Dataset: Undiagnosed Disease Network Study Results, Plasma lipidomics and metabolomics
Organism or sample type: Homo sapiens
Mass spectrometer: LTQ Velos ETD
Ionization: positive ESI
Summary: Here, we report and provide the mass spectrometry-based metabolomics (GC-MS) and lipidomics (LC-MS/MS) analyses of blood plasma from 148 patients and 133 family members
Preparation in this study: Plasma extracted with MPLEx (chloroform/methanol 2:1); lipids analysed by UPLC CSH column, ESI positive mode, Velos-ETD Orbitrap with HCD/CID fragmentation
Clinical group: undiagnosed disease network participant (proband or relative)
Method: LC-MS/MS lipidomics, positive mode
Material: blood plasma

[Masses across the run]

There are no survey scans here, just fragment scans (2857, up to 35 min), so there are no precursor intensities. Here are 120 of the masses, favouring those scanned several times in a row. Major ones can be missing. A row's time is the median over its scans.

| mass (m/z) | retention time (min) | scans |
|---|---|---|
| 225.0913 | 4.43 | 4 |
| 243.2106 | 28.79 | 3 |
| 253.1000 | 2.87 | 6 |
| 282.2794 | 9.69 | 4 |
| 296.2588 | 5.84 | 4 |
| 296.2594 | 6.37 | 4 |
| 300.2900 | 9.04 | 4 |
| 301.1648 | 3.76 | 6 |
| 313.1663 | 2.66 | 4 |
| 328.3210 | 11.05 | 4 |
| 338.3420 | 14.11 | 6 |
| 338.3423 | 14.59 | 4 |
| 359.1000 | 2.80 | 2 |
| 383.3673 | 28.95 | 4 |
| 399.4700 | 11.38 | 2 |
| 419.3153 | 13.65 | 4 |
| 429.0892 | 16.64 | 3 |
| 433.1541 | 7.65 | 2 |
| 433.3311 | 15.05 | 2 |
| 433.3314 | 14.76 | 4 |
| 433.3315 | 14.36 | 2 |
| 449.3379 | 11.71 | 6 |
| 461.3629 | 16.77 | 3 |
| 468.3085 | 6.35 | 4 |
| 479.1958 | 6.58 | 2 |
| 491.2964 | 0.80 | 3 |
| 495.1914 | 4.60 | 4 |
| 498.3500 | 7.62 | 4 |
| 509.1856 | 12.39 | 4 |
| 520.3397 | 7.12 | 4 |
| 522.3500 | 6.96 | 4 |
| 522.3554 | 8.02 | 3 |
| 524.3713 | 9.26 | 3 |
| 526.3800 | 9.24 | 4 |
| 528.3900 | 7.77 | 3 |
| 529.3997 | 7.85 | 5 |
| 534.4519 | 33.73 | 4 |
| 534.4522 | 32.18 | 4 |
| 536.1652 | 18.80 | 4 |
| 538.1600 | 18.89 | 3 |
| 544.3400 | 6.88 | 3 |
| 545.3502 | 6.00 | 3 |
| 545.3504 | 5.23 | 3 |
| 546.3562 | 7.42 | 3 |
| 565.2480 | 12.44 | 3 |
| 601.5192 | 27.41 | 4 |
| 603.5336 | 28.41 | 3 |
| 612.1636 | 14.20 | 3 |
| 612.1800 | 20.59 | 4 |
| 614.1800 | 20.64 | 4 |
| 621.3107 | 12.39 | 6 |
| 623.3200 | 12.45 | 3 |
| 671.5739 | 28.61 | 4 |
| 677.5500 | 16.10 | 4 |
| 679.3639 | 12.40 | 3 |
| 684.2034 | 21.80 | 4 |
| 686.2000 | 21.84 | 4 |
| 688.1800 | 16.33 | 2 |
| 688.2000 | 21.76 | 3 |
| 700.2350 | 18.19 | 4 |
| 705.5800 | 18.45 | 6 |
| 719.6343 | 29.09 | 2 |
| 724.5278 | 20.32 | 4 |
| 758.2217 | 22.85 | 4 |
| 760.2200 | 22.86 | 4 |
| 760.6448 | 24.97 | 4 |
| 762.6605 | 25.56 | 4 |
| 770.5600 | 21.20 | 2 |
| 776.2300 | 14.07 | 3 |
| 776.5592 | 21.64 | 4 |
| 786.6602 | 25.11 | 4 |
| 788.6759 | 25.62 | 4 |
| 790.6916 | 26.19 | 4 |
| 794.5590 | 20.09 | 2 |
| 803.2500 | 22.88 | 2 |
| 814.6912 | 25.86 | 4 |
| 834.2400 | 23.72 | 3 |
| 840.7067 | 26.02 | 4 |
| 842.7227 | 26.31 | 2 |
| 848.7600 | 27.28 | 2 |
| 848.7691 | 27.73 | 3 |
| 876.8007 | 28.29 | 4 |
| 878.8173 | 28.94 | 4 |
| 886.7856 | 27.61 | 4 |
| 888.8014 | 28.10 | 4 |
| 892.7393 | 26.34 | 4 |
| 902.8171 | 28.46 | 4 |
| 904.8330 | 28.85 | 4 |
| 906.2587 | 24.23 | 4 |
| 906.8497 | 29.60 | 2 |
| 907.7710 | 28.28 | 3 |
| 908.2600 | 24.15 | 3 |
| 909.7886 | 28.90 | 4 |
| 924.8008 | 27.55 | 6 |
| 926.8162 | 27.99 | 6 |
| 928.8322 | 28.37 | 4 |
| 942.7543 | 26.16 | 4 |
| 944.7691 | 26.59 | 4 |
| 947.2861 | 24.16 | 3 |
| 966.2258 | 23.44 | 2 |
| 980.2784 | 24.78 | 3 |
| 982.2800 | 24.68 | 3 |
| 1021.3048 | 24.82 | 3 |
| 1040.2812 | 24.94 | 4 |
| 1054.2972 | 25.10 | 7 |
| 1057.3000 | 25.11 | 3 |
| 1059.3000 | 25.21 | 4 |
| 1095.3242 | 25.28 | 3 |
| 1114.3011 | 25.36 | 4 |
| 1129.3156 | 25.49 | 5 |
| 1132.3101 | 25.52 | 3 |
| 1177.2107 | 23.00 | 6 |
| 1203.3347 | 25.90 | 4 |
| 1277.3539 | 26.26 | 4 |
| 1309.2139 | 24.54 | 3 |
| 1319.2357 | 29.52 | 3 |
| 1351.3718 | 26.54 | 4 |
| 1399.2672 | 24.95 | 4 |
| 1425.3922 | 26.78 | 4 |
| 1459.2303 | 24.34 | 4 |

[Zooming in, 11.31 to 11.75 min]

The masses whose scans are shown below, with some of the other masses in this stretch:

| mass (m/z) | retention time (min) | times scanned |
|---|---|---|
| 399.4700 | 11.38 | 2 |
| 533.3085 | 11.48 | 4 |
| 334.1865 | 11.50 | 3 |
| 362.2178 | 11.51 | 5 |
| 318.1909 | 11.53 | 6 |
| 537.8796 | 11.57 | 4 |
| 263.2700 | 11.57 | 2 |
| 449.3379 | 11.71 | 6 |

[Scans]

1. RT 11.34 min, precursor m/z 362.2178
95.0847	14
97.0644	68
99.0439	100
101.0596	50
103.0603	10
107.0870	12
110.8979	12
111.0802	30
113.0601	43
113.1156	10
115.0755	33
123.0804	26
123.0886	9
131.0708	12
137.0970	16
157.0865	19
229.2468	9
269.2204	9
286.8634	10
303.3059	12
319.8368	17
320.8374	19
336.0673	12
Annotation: Likely formula C17H28O7 ([M+NH4]+, ion C17H32NO7+). (p = 0.77).
Annotated peaks:
- 95.0847 C7H11+
- 97.0644 C6H9O+
- 99.0439 C5H7O2+
- 101.0596 C5H9O2+
- 111.0802 C7H11O+
- 113.0601 C6H9O2+
- 115.0755 C6H11O2+
- 123.0804 C8H11O+
- 131.0708 C6H11O3+
- 137.0970 C9H13O+
- 157.0865 C8H13O3+

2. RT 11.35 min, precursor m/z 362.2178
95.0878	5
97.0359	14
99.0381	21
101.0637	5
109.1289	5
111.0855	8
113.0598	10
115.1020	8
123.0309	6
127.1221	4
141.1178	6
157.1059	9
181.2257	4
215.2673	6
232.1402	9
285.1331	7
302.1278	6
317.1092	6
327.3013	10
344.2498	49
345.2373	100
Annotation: Composition C17H32NO7+; not identified further. A better scan would help confirm this.

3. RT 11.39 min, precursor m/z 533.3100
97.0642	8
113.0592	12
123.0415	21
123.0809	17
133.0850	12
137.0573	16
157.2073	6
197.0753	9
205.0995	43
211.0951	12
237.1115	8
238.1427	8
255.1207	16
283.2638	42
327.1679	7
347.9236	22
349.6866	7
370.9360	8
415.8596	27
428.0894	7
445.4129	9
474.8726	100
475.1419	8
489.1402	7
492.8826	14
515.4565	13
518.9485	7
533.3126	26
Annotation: Best ion formula, uncertain: C30H45O8+. A better scan would help confirm this.

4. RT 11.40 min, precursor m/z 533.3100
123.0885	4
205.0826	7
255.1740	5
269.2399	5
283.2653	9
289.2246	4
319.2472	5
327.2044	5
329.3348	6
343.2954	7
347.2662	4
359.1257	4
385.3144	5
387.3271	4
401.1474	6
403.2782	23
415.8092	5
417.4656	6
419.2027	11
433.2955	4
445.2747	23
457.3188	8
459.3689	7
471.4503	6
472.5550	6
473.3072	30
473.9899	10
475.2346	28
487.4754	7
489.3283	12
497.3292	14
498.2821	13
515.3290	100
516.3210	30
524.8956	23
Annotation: Best ion formula, uncertain: C28H46NaO8+. A better scan would help confirm this.

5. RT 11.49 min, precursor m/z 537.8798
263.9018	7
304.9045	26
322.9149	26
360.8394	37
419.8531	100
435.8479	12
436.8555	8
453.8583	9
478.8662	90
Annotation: Reads as inorganic or metal-containing ion. (p = 0.80)

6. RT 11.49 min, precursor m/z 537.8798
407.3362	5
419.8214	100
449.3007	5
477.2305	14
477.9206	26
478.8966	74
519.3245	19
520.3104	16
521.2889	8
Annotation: Reads as inorganic or metal-containing ion. A better scan would help confirm this. (p = 0.78)

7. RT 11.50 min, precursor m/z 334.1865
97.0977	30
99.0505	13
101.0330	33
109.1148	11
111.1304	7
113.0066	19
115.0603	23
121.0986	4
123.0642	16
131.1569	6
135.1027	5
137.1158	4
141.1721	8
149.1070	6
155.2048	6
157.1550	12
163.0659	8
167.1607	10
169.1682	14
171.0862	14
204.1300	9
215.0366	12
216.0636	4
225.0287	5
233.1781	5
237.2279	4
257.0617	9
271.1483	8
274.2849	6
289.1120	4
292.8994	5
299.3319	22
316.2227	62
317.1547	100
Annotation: Composition C15H28NO7+; not identified further. A better scan would help confirm this.

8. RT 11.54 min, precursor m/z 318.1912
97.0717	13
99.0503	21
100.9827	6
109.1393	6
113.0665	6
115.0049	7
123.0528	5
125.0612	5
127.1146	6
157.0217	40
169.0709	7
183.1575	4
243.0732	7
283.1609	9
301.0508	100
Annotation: Composition C15H28NO6+; not identified further. A better scan would help confirm this. Some main peaks are unassigned, so the spectrum may be mixed.

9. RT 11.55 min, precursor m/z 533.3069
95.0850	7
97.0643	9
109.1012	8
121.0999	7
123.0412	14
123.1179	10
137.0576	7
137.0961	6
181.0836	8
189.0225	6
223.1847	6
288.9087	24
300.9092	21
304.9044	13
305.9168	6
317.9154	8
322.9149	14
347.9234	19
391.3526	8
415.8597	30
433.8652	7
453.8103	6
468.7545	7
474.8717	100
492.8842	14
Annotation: Best ion formula, uncertain: C28H46NaO8+. A better scan would help confirm this. Some main peaks are unassigned, so the spectrum may be mixed.

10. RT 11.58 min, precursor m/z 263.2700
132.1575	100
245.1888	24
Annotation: Best ion formula, uncertain: C14H35N2O2+. A better scan would help confirm this. Some main peaks are unassigned, so the spectrum may be mixed.

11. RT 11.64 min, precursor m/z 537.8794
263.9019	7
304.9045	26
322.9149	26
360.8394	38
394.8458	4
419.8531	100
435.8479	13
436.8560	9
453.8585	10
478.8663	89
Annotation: Reads as inorganic or metal-containing ion. (p = 0.80)

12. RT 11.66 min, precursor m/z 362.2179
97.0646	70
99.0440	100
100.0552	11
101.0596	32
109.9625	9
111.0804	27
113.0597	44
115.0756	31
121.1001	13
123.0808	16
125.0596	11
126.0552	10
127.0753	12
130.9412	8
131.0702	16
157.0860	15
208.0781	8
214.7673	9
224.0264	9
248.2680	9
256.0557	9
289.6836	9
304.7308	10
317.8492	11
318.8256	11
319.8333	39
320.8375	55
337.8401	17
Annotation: Likely formula C17H28O7 ([M+NH4]+, ion C17H32NO7+). A better scan would help confirm this. (p = 0.75).
Annotated peaks:
- 97.0646 C6H9O+
- 99.0440 C5H7O2+
- 101.0596 C5H9O2+
- 111.0804 C7H11O+
- 113.0597 C6H9O2+
- 115.0756 C6H11O2+
- 123.0808 C8H11O+
- 125.0596 C7H9O2+
- 127.0753 C7H11O2+
- 131.0702 C6H11O3+
- 157.0860 C8H13O3+

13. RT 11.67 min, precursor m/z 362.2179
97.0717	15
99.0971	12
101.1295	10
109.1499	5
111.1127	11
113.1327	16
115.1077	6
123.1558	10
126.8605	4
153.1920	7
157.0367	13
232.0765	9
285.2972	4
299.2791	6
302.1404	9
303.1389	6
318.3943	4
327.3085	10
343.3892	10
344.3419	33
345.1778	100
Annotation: Composition C17H32NO7+; not identified further. A better scan would help confirm this.

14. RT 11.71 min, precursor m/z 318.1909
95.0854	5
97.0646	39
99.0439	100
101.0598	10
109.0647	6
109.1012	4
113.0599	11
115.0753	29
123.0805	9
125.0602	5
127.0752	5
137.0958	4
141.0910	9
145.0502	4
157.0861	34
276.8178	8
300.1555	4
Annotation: Likely formula C15H24O6 ([M+NH4]+, ion C15H28NO6+). (p = 0.87).
Annotated peaks:
- 95.0854 C7H11+
- 97.0646 C6H9O+
- 99.0439 C5H7O2+
- 101.0598 C5H9O2+
- 109.0647 C7H9O+
- 109.1012 C8H13+
- 113.0599 C6H9O2+
- 115.0753 C6H11O2+
- 123.0805 C8H11O+
- 125.0602 C7H9O2+
- 127.0752 C7H11O2+
- 137.0958 C9H13O+
- 141.0910 C8H13O2+
- 145.0502 C6H9O4+
- 157.0861 C8H13O3+
Chance of each structure for C15H24O6 [M+NH4]+:
- 0.11 CC=COC1C(C2COC(C)(C)O2)OC2OC(C)(C)OC21
- 0.89 none of these

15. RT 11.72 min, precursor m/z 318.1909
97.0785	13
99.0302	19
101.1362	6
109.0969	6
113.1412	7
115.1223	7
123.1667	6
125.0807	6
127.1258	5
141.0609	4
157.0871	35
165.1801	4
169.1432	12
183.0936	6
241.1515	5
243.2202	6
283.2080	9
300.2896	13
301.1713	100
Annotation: Best ion formula, uncertain: C15H28NO6+. A better scan would help confirm this. Some main peaks are unassigned, so the spectrum may be mixed.

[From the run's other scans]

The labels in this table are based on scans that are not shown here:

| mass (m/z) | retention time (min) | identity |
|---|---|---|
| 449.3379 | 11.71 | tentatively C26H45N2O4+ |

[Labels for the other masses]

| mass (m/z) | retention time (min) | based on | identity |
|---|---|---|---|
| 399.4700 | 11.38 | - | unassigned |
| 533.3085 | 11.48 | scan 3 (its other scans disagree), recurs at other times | tentatively C30H45O8+ (perhaps background, or a peak's tail) |
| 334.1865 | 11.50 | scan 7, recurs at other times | probably C15H28NO7+ (perhaps background, or a peak's tail) |
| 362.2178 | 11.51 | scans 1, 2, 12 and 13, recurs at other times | probably C17H28O7 [M+NH4]+ (perhaps background, or a peak's tail) |
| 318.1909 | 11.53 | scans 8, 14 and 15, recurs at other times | probably C15H24O6 [M+NH4]+ (perhaps background, or a peak's tail) |
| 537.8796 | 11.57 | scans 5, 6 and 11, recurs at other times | probably an inorganic or metal-containing ion (perhaps background, or a peak's tail) |
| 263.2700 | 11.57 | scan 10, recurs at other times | tentatively C14H35N2O2+ (the spectrum may be mixed) (perhaps background, or a peak's tail) |